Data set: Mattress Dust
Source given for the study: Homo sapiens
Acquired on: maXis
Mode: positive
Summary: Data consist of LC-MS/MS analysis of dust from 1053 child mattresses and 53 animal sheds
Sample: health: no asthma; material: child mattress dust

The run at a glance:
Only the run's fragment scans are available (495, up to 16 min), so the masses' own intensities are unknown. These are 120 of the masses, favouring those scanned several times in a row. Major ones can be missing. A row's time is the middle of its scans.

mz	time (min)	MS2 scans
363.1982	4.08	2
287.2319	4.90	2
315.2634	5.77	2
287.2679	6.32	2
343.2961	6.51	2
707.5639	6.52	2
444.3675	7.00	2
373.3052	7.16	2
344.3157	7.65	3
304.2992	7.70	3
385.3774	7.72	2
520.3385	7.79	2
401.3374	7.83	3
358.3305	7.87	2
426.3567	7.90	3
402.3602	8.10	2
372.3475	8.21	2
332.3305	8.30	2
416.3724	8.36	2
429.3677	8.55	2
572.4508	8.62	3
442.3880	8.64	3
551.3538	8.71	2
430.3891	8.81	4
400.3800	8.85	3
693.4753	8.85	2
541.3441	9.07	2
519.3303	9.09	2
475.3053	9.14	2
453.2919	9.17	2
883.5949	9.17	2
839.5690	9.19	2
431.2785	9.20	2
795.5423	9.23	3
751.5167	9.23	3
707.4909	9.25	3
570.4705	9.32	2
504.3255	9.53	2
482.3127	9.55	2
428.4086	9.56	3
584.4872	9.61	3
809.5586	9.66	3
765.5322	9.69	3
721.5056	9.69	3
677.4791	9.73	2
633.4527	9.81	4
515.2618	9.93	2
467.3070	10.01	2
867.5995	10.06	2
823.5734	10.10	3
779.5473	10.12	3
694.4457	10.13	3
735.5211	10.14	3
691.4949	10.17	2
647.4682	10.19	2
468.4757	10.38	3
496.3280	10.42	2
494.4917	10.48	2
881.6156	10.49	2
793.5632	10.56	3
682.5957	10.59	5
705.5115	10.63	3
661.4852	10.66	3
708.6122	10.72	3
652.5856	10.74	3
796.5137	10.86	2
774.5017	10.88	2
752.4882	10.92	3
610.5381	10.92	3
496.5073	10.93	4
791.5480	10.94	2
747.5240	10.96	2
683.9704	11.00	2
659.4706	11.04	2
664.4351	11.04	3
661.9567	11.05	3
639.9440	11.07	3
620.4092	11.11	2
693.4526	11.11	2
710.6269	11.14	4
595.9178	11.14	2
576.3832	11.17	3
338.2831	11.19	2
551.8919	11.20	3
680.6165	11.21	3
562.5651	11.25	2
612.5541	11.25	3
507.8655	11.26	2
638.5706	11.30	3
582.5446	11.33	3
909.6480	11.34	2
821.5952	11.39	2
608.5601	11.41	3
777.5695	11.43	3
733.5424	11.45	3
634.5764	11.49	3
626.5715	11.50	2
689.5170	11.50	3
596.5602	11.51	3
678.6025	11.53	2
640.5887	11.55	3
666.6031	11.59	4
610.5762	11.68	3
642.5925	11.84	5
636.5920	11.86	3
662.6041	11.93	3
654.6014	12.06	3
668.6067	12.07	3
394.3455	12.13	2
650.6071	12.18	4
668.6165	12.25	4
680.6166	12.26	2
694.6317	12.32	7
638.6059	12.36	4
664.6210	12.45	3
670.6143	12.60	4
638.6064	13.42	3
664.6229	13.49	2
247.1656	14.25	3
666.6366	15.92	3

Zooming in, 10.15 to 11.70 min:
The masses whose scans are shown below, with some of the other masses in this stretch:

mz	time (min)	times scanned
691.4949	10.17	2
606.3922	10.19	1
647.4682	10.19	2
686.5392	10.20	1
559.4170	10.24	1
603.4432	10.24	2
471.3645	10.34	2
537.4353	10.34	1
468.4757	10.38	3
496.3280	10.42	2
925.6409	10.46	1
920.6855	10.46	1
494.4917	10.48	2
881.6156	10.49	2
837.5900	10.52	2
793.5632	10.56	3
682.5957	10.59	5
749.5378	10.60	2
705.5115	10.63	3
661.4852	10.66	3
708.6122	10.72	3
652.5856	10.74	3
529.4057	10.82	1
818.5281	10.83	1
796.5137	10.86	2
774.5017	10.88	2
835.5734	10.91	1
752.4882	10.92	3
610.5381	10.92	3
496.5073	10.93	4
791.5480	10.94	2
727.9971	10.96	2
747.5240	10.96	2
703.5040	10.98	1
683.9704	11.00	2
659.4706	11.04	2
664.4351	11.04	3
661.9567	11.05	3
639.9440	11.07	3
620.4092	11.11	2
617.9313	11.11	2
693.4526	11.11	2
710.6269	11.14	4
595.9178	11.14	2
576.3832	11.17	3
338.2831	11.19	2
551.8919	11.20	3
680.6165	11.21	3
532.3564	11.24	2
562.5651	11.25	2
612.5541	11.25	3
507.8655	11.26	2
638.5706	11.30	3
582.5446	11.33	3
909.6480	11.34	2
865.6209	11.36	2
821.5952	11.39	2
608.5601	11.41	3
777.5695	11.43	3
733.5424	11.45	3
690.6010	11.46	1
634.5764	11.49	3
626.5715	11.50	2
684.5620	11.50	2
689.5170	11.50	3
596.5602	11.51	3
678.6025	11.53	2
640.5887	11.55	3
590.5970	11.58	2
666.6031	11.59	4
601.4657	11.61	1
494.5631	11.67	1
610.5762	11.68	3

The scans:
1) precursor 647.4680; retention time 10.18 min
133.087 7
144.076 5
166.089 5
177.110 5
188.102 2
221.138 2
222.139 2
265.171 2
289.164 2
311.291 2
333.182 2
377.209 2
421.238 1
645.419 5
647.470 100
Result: Ion C33H68NaO10+, likely [M+Na]+ of C33H68O10; structure open. (p = 0.74).
Ranked candidates for C33H68O10 [M+Na]+:
CCCCCCCCCCCCCCCOCCOCCOCCOCCOCCOCCOCCOCCOCCO: 39%
CCCCCCCCCCCCCOCCOCCOCCOCCOCCOCCOCCOCCOCCOCC: 12%
CCCCCCCCCCCCOCC(C)OCC(C)OCC(C)OCCOCCOCCOCCOCCOCCO: 5%
not listed: 44%
Peak formulas, by exact mass:
647.470 precursor
421.238 C18H38NaO9+
311.291 C20H39O2+
221.138 C10H21O5+
177.110 C8H17O4+
133.087 C6H13O3+

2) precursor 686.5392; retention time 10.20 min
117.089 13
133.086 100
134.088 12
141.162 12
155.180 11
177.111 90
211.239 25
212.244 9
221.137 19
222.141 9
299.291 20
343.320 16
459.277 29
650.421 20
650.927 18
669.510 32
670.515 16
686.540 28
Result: Ion C35H76NO11+, likely [M+NH4]+ of C35H72O11; structure open. (p = 0.81).
Ranked candidates for C35H72O11 [M+NH4]+:
CCCCCCCCCCCCCCCOCCOCCOCCOCCOCCOCCOCCOCCOCCOCCO: 45%
not listed: 55%
Peak formulas, by exact mass:
686.540 precursor
670.515 C34H72NO11+ loss of CH4
669.510 C35H73O11+ loss of NH3
459.277 C20H43O11+
343.320 C21H43O3+
299.291 C19H39O2+
221.137 C10H21O5+
177.111 C8H17O4+
155.180 C11H23+
141.162 C10H21+
133.086 C6H13O3+

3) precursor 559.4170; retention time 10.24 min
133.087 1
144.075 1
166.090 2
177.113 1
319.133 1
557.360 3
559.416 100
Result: The ion is C29H60NaO8+. This ion alone may not settle the call.

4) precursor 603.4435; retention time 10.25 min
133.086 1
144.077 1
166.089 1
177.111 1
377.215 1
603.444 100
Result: Ion C31H64NaO9+, likely [M+Na]+ of C31H64O9; structure open. (p = 0.78).
Ranked candidates for C31H64O9 [M+Na]+:
CCCCCCCCCCCCCCCOCCOCCOCCOCCOCCOCCOCCOCCO: 28%
CCCCCCCCCCCCCOCCOCCOCCOCCOCCOCCOCCOCCOCC: 16%
CCCCCCCCCCCCOCC(C)OCC(C)OCC(C)OCCOCCOCCOCCOCCO: 4%
not listed: 52%
Peak formulas, by exact mass:
603.444 precursor
377.215 C16H34NaO8+

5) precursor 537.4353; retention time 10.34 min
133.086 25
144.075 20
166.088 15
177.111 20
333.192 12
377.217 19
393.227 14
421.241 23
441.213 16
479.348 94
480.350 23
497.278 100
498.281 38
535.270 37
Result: Ion formula probably C29H61O8+. This ion alone may not settle the call. Some main peaks are unassigned, so the spectrum may be mixed.

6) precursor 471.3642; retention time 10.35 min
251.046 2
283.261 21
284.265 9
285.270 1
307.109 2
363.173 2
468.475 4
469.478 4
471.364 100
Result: Ion C25H52NaO6+, likely [M+Na]+ of C25H52O6; structure open. This ion alone may not settle the call. (p = 0.71).
Peak formulas, by exact mass:
471.364 precursor
283.261 C18H35O2+

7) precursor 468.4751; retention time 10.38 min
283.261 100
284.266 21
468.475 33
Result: Ion C30H62NO2+, likely [M]+ of C30H62NO2; structure open. (p = 0.83). Likely class: Fatty Acyls.
Ranked candidates for C30H62NO2 [M]+:
CCCCCCCCCCCCCCCC(=O)OCC[N+](C)(C)CCCCCCCCCC (in silico): 12%
tributyl(2-hexadecanoyloxyethyl)azanium, CCCCCCCCCCCCCCCC(=O)OCC[N+](CCCC)(CCCC)CCCC: 11%
not listed: 77%
Peak formulas, by exact mass:
468.475 precursor
283.261 C18H35O2+ loss of C12H27N

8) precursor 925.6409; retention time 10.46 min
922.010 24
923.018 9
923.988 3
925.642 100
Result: Ion formula probably C46H94NaO16+. This ion alone may not settle the call.

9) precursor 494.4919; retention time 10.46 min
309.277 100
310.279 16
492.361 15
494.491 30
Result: Ion C32H64NO2+, likely [M]+ of C32H64NO2; structure open. (p = 0.84). Likely class: Fatty Acyls.
Ranked candidates for C32H64NO2 [M]+:
CCCCCCCCC=CCCCCCCCC(=O)OCC[N+](C)(C)CCCCCCCCCC (in silico): 14%
not listed: 86%
Peak formulas, by exact mass:
494.491 precursor
309.277 C20H37O2+ loss of C12H27N

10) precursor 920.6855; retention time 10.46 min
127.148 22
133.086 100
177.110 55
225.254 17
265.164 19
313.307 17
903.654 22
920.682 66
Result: Ion C46H98NO16+, likely [M+NH4]+ of C46H94O16; structure open. (p = 0.79).
Ranked candidates for C46H94O16 [M+NH4]+:
CCCCCCCCCCCCCCCCOCCOCCOCCOCCOCCOCCOCCOCCOCCOCCOCCOCCOCCOCCOCCO: 22%
not listed: 78%
Peak formulas, by exact mass:
920.682 precursor
903.654 C46H95O16+ loss of NH3
313.307 C20H41O2+
265.164 C12H25O6+
177.110 C8H17O4+
133.086 C6H13O3+
127.148 C9H19+

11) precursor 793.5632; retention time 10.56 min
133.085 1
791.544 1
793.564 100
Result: The ion is C40H82NaO13+. This ion alone may not settle the call.

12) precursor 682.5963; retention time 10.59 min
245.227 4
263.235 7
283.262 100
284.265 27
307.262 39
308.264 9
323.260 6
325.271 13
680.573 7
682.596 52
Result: Ion formula probably C41H80NO6+. (p = 0.58).
Peak formulas, by exact mass:
682.596 precursor
325.271 C20H37O3+
323.260 C20H35O3+
307.262 C20H35O2+
283.262 C18H35O2+
263.235 C18H31O+
245.227 C18H29+

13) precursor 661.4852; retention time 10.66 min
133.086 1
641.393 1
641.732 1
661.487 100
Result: The ion is C34H70NaO10+. This ion alone may not settle the call.

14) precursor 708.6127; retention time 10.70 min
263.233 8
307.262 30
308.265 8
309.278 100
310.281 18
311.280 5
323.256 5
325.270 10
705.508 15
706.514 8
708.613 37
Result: Ion formula probably C43H82NO6+. (p = 0.56).
Peak formulas, by exact mass:
708.613 precursor
325.270 C20H37O3+
323.256 C20H35O3+
309.278 C20H37O2+
307.262 C20H35O2+

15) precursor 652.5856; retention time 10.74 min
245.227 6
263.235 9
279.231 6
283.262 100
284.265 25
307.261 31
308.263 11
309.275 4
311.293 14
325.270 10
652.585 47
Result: Ion C40H78NO5+, likely [M+NH4]+ of C40H74O5; structure open. (p = 0.74).
Ranked candidates for C40H74O5 [M+NH4]+:
CCCCCC=CCC=CCCCCCCCC(=O)OCCOCCOC(=O)CCCCCCCCCCCCCCCCC (in silico): 16%
not listed: 84%
Peak formulas, by exact mass:
652.585 precursor
325.270 C20H37O3+
311.293 C20H39O2+
307.261 C20H35O2+
283.262 C18H35O2+
279.231 C18H31O2+
263.235 C18H31O+
245.227 C18H29+

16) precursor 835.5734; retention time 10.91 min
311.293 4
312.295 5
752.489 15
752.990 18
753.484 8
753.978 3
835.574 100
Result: Ion formula probably C42H84NaO14+.

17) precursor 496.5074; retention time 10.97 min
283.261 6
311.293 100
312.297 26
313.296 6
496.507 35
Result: Tentative formulas, best first: C32H66NO2+, score 0.68. If right, neutral C32H65NO2, [M+H]+. If C32H66NO2+: fragments: 311.293 C20H39O2+, 283.261 C18H35O2+.

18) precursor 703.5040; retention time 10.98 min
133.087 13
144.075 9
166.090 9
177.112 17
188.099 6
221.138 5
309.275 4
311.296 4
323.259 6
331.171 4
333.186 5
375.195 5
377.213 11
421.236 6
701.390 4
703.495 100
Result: Ion formula probably C36H72NaO11+. This ion alone may not settle the call. (p = 0.57).
Peak formulas, by exact mass:
703.495 precursor
421.236 C18H38NaO9+
323.259 C20H35O3+
311.296 C20H39O2+
309.275 C18H38NaO2+
221.138 C10H21O5+
177.112 C8H17O4+
133.087 C6H13O3+

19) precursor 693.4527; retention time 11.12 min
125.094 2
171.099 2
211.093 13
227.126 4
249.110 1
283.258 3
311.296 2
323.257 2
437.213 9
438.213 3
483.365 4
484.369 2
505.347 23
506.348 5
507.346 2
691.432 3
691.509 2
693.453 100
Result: Ion formula probably C37H66NaO10+.
Peak formulas, by exact mass:
693.453 precursor
507.346 C26H51O9+ loss of C11H15NaO
437.213 C21H34NaO8+
311.296 C20H39O2+
211.093 C9H16NaO4+
171.099 C7H16NaO3+

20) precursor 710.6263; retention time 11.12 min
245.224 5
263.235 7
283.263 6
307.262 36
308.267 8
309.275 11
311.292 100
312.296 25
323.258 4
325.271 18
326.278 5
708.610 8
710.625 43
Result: Ion formula probably C43H84NO6+. (p = 0.51).
Peak formulas, by exact mass:
710.625 precursor
325.271 C20H37O3+
323.258 C20H35O3+
311.292 C20H39O2+
309.275 C20H37O2+
307.262 C20H35O2+
283.263 C18H35O2+
263.235 C18H31O+
245.224 C18H29+

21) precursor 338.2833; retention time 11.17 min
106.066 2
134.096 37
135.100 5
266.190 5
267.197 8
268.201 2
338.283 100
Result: [M+H]+ of C24H35N, probably CC(C)(C)CC(C)(C)c1ccc(Nc2ccc(C(C)(C)C)cc2)cc1. (p = 0.75). Likely class: Benzene and substituted derivatives.
Ranked candidates for C24H35N [M+H]+:
CC(C)(C)CC(C)(C)c1ccc(Nc2ccc(C(C)(C)C)cc2)cc1: 75%
not listed: 25%
Peak formulas, by exact mass:
338.283 precursor
266.190 C19H24N+ loss of C5H12
134.096 C9H12N+
106.066 C7H8N+

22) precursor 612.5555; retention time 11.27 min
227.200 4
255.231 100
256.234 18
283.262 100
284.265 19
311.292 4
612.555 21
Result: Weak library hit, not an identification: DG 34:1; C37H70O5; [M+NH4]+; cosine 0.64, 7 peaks.

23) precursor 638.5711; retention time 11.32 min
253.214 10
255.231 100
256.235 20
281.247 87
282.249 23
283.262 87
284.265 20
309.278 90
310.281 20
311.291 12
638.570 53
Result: Ion C39H76NO5+, likely [M]+ of C39H76NO5; structure open. (p = 0.76).
Ranked candidates for C39H76NO5 [M]+:
CCCCCCCCC=CCCCCCCCC(=O)OCC[N+](C)(CCO)CCOC(=O)CCCCCCCCCCCCC (in silico): 15%
not listed: 85%
Peak formulas, by exact mass:
638.570 precursor
311.291 C20H39O2+
309.278 C20H37O2+
283.262 C18H35O2+
281.247 C18H33O2+
255.231 C16H31O2+
253.214 C16H29O2+

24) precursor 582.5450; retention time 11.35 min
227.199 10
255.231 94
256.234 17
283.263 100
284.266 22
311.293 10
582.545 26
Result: Ion formula probably C36H72NO4+. (p = 0.82). Likely class: Fatty Acyls.
Peak formulas, by exact mass:
582.545 precursor
311.293 C20H39O2+
283.263 C18H35O2+
255.231 C16H31O2+
227.199 C14H27O2+

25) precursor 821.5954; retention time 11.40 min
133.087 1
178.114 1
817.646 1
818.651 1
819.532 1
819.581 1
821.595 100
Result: The ion is C42H86NaO13+. This ion alone may not settle the call.

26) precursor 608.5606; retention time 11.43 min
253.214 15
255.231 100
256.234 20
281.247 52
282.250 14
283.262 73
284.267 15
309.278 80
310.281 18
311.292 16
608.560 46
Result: Ion formula probably C38H74NO4+. (p = 0.76).
Ranked candidates for C38H74NO4 [M]+:
CCCCCCCCC=CCCCCCCCC(=O)OCC[N+](C)(C)CCOC(=O)CCCCCCCCCCCCC (in silico): 20%
not listed: 80%
Peak formulas, by exact mass:
608.560 precursor
311.292 C20H39O2+
309.278 C20H37O2+
283.262 C18H35O2+
281.247 C18H33O2+
255.231 C16H31O2+
253.214 C16H29O2+

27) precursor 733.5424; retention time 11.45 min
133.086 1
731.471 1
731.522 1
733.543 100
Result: The ion is C38H78NaO11+. This ion alone may not settle the call.

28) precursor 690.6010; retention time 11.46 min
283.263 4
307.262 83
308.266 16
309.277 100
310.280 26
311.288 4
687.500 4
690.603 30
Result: Ion C43H80NO5+, likely [M]+ of C43H80NO5; structure open. (p = 0.75).
Ranked candidates for C43H80NO5 [M]+:
CCCCCC=CCC=CCCCCCCCC(=O)OCC[N+](C)(CCO)CCOC(=O)CCCCCCCC=CCCCCCCCC: 34%
not listed: 66%
Peak formulas, by exact mass:
690.603 precursor
309.277 C20H37O2+
307.262 C20H35O2+
283.263 C18H35O2+

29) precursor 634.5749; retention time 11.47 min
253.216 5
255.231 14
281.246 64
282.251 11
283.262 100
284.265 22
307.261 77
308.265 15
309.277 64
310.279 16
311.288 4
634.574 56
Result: Ion formula probably C40H76NO4+. (p = 0.80).
Peak formulas, by exact mass:
634.574 precursor
309.277 C20H37O2+
307.261 C20H35O2+
283.262 C18H35O2+
281.246 C18H33O2+
255.231 C16H31O2+
253.216 C16H29O2+

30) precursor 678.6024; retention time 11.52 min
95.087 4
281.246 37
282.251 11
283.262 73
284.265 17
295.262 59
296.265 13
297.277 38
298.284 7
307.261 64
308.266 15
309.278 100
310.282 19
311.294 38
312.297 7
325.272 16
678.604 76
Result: Ion formula probably C42H80NO5+. (p = 0.54).
Ranked candidates for C42H79NO5 [M+H]+:
CCCCCCCCC=CCCCCCCCC(=O)OCCN(CCO)CCOC(=O)CCCCCCCC=CCCCCCCCC: 20%
not listed: 80%
Peak formulas, by exact mass:
678.604 precursor
325.272 C20H37O3+
311.294 C20H39O2+
309.278 C20H37O2+
307.261 C20H35O2+
297.277 C19H37O2+
295.262 C19H35O2+
283.262 C18H35O2+
281.246 C18H33O2+
95.087 C7H11+

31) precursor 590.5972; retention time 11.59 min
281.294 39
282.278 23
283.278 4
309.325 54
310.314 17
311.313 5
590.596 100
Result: Tentative formulas, best first: C38H76N3O+, score 0.63. If right, neutral C38H75N3O, [M+H]+. If C38H76N3O+: fragments: 310.314 C20H40NO+, 309.325 C20H41N2+, 282.278 C18H36NO+, 281.294 C18H37N2+.

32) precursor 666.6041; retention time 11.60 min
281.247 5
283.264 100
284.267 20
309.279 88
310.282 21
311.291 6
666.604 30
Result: Ion C41H80NO5+, likely [M]+ of C41H80NO5; structure open. (p = 0.88).
Ranked candidates for C41H80NO5 [M]+:
CCCCCCCCC=CCCCCCCCC(=O)OCC[N+](C)(CCO)CCOC(=O)CCCCCCCCCCCCCCC (in silico): 20%
not listed: 80%
Peak formulas, by exact mass:
666.604 precursor
311.291 C20H39O2+
309.279 C20H37O2+
283.264 C18H35O2+
281.247 C18H33O2+

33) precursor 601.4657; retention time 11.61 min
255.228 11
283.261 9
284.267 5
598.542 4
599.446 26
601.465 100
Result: The ion is C32H66NaO8+. This ion alone may not settle the call.

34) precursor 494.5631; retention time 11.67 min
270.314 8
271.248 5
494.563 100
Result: [M]+ of C34H72N; a weak lead is Dihexadecyldimethylammonium, CCCCCCCCCCCCCCCC[N+](C)(C)CCCCCCCCCCCCCCCC or something close to it. This scan alone may not settle the call. (p = 0.54).
Peak formulas, by exact mass:
494.563 precursor
270.314 C18H40N+

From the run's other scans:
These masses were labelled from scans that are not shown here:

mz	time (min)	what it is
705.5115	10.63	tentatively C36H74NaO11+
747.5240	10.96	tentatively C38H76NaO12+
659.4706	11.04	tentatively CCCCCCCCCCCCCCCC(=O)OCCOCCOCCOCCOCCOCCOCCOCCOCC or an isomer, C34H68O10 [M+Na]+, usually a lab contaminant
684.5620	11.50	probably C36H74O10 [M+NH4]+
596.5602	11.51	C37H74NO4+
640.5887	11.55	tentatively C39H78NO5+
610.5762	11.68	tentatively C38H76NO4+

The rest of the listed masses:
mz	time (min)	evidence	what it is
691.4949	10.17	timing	probably [M+Na]+ of the molecule that gives 686.5392 (C35H72O11)
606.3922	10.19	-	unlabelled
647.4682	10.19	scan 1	probably C33H68O10 [M+Na]+, in a PEG-type series, so probably a contaminant
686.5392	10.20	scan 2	probably C35H72O11 [M+NH4]+
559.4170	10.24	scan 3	probably C29H60NaO8+, in a PEG-type series, so probably a contaminant
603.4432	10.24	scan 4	probably C31H64O9 [M+Na]+, in a PEG-type series, so probably a contaminant
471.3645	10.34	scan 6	probably C25H52O6 [M+Na]+
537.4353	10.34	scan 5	tentatively C29H61O8+ (the spectrum may be mixed)
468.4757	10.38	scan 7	probably C30H62NO2 [M]+
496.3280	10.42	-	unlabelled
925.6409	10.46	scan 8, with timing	probably [M+Na]+ of the molecule that gives 920.6855 (C46H94O16)
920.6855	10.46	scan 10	probably C46H94O16 [M+NH4]+
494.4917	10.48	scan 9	probably C32H64NO2 [M]+
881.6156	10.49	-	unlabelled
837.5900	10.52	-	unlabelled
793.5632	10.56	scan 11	probably C40H82NaO13+
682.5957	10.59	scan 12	tentatively C41H80NO6+
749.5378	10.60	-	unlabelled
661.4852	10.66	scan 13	probably C34H70NaO10+
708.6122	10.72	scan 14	tentatively C43H82NO6+
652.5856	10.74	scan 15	probably C40H74O5 [M+NH4]+
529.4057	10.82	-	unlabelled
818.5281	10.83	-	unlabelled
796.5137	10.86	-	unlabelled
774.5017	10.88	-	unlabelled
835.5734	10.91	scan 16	tentatively C42H84NaO14+
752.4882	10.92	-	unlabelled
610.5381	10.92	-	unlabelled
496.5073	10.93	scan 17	unlabelled
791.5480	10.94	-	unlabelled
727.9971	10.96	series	likely a PEG-type polymer or detergent, in a series 44.026 Da apart in neutral mass
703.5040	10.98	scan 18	tentatively C36H72NaO11+
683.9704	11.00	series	likely a PEG-type polymer or detergent, in a series 44.026 Da apart in neutral mass
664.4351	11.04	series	likely a PEG-type polymer or detergent, in a series 44.026 Da apart in neutral mass
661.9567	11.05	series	likely a PEG-type polymer or detergent, in a series 44.026 Da apart in neutral mass
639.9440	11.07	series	likely a PEG-type polymer or detergent, in a series 44.026 Da apart in neutral mass
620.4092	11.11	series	likely a PEG-type polymer or detergent, in a series 44.026 Da apart in neutral mass
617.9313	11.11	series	likely a PEG-type polymer or detergent, in a series 44.026 Da apart in neutral mass
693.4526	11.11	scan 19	tentatively C37H66NaO10+
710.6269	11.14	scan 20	tentatively C43H84NO6+
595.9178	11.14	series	likely a PEG-type polymer or detergent, in a series 44.026 Da apart in neutral mass
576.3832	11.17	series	likely a PEG-type polymer or detergent, in a series 44.026 Da apart in neutral mass
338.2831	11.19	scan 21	likely CC(C)(C)CC(C)(C)c1ccc(Nc2ccc(C(C)(C)C)cc2)cc1, C24H35N [M+H]+, usually a lab contaminant
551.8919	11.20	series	likely a PEG-type polymer or detergent, in a series 44.026 Da apart in neutral mass
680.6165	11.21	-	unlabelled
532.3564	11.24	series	likely a PEG-type polymer or detergent, in a series 44.026 Da apart in neutral mass
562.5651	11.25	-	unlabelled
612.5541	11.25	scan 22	unlabelled
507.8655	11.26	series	likely a PEG-type polymer or detergent, in a series 44.026 Da apart in neutral mass
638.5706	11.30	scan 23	probably C39H76NO5 [M]+
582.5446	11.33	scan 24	tentatively C36H72NO4+
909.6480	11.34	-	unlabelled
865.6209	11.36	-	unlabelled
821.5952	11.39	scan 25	probably C42H86NaO13+
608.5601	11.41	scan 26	tentatively C38H74NO4+
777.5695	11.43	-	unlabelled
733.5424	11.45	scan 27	probably C38H78NaO11+
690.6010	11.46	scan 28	probably C43H80NO5 [M]+
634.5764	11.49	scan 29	tentatively C40H76NO4+
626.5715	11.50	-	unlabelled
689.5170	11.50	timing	probably [M+Na]+ of the molecule that gives 684.5620 (C36H74O10)
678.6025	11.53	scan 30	tentatively C42H80NO5+
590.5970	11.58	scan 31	unlabelled
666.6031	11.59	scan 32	probably C41H80NO5 [M]+
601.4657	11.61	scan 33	probably C32H66NaO8+
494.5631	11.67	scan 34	tentatively Dihexadecyldimethylammonium or an isomer, C34H72N [M]+, usually a lab contaminant

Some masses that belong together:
- At 10.20 min, 2 masses probably come from one molecule, C35H72O11: 686.5392 [M+NH4]+ and 691.4949 [M+Na]+.
- At 10.46 min, 2 masses probably come from one molecule, C46H94O16: 920.6855 [M+NH4]+ and 925.6409 [M+Na]+.
- At 11.50 min, 2 masses probably come from one molecule, C36H74O10: 684.5620 [M+NH4]+ and 689.5170 [M+Na]+.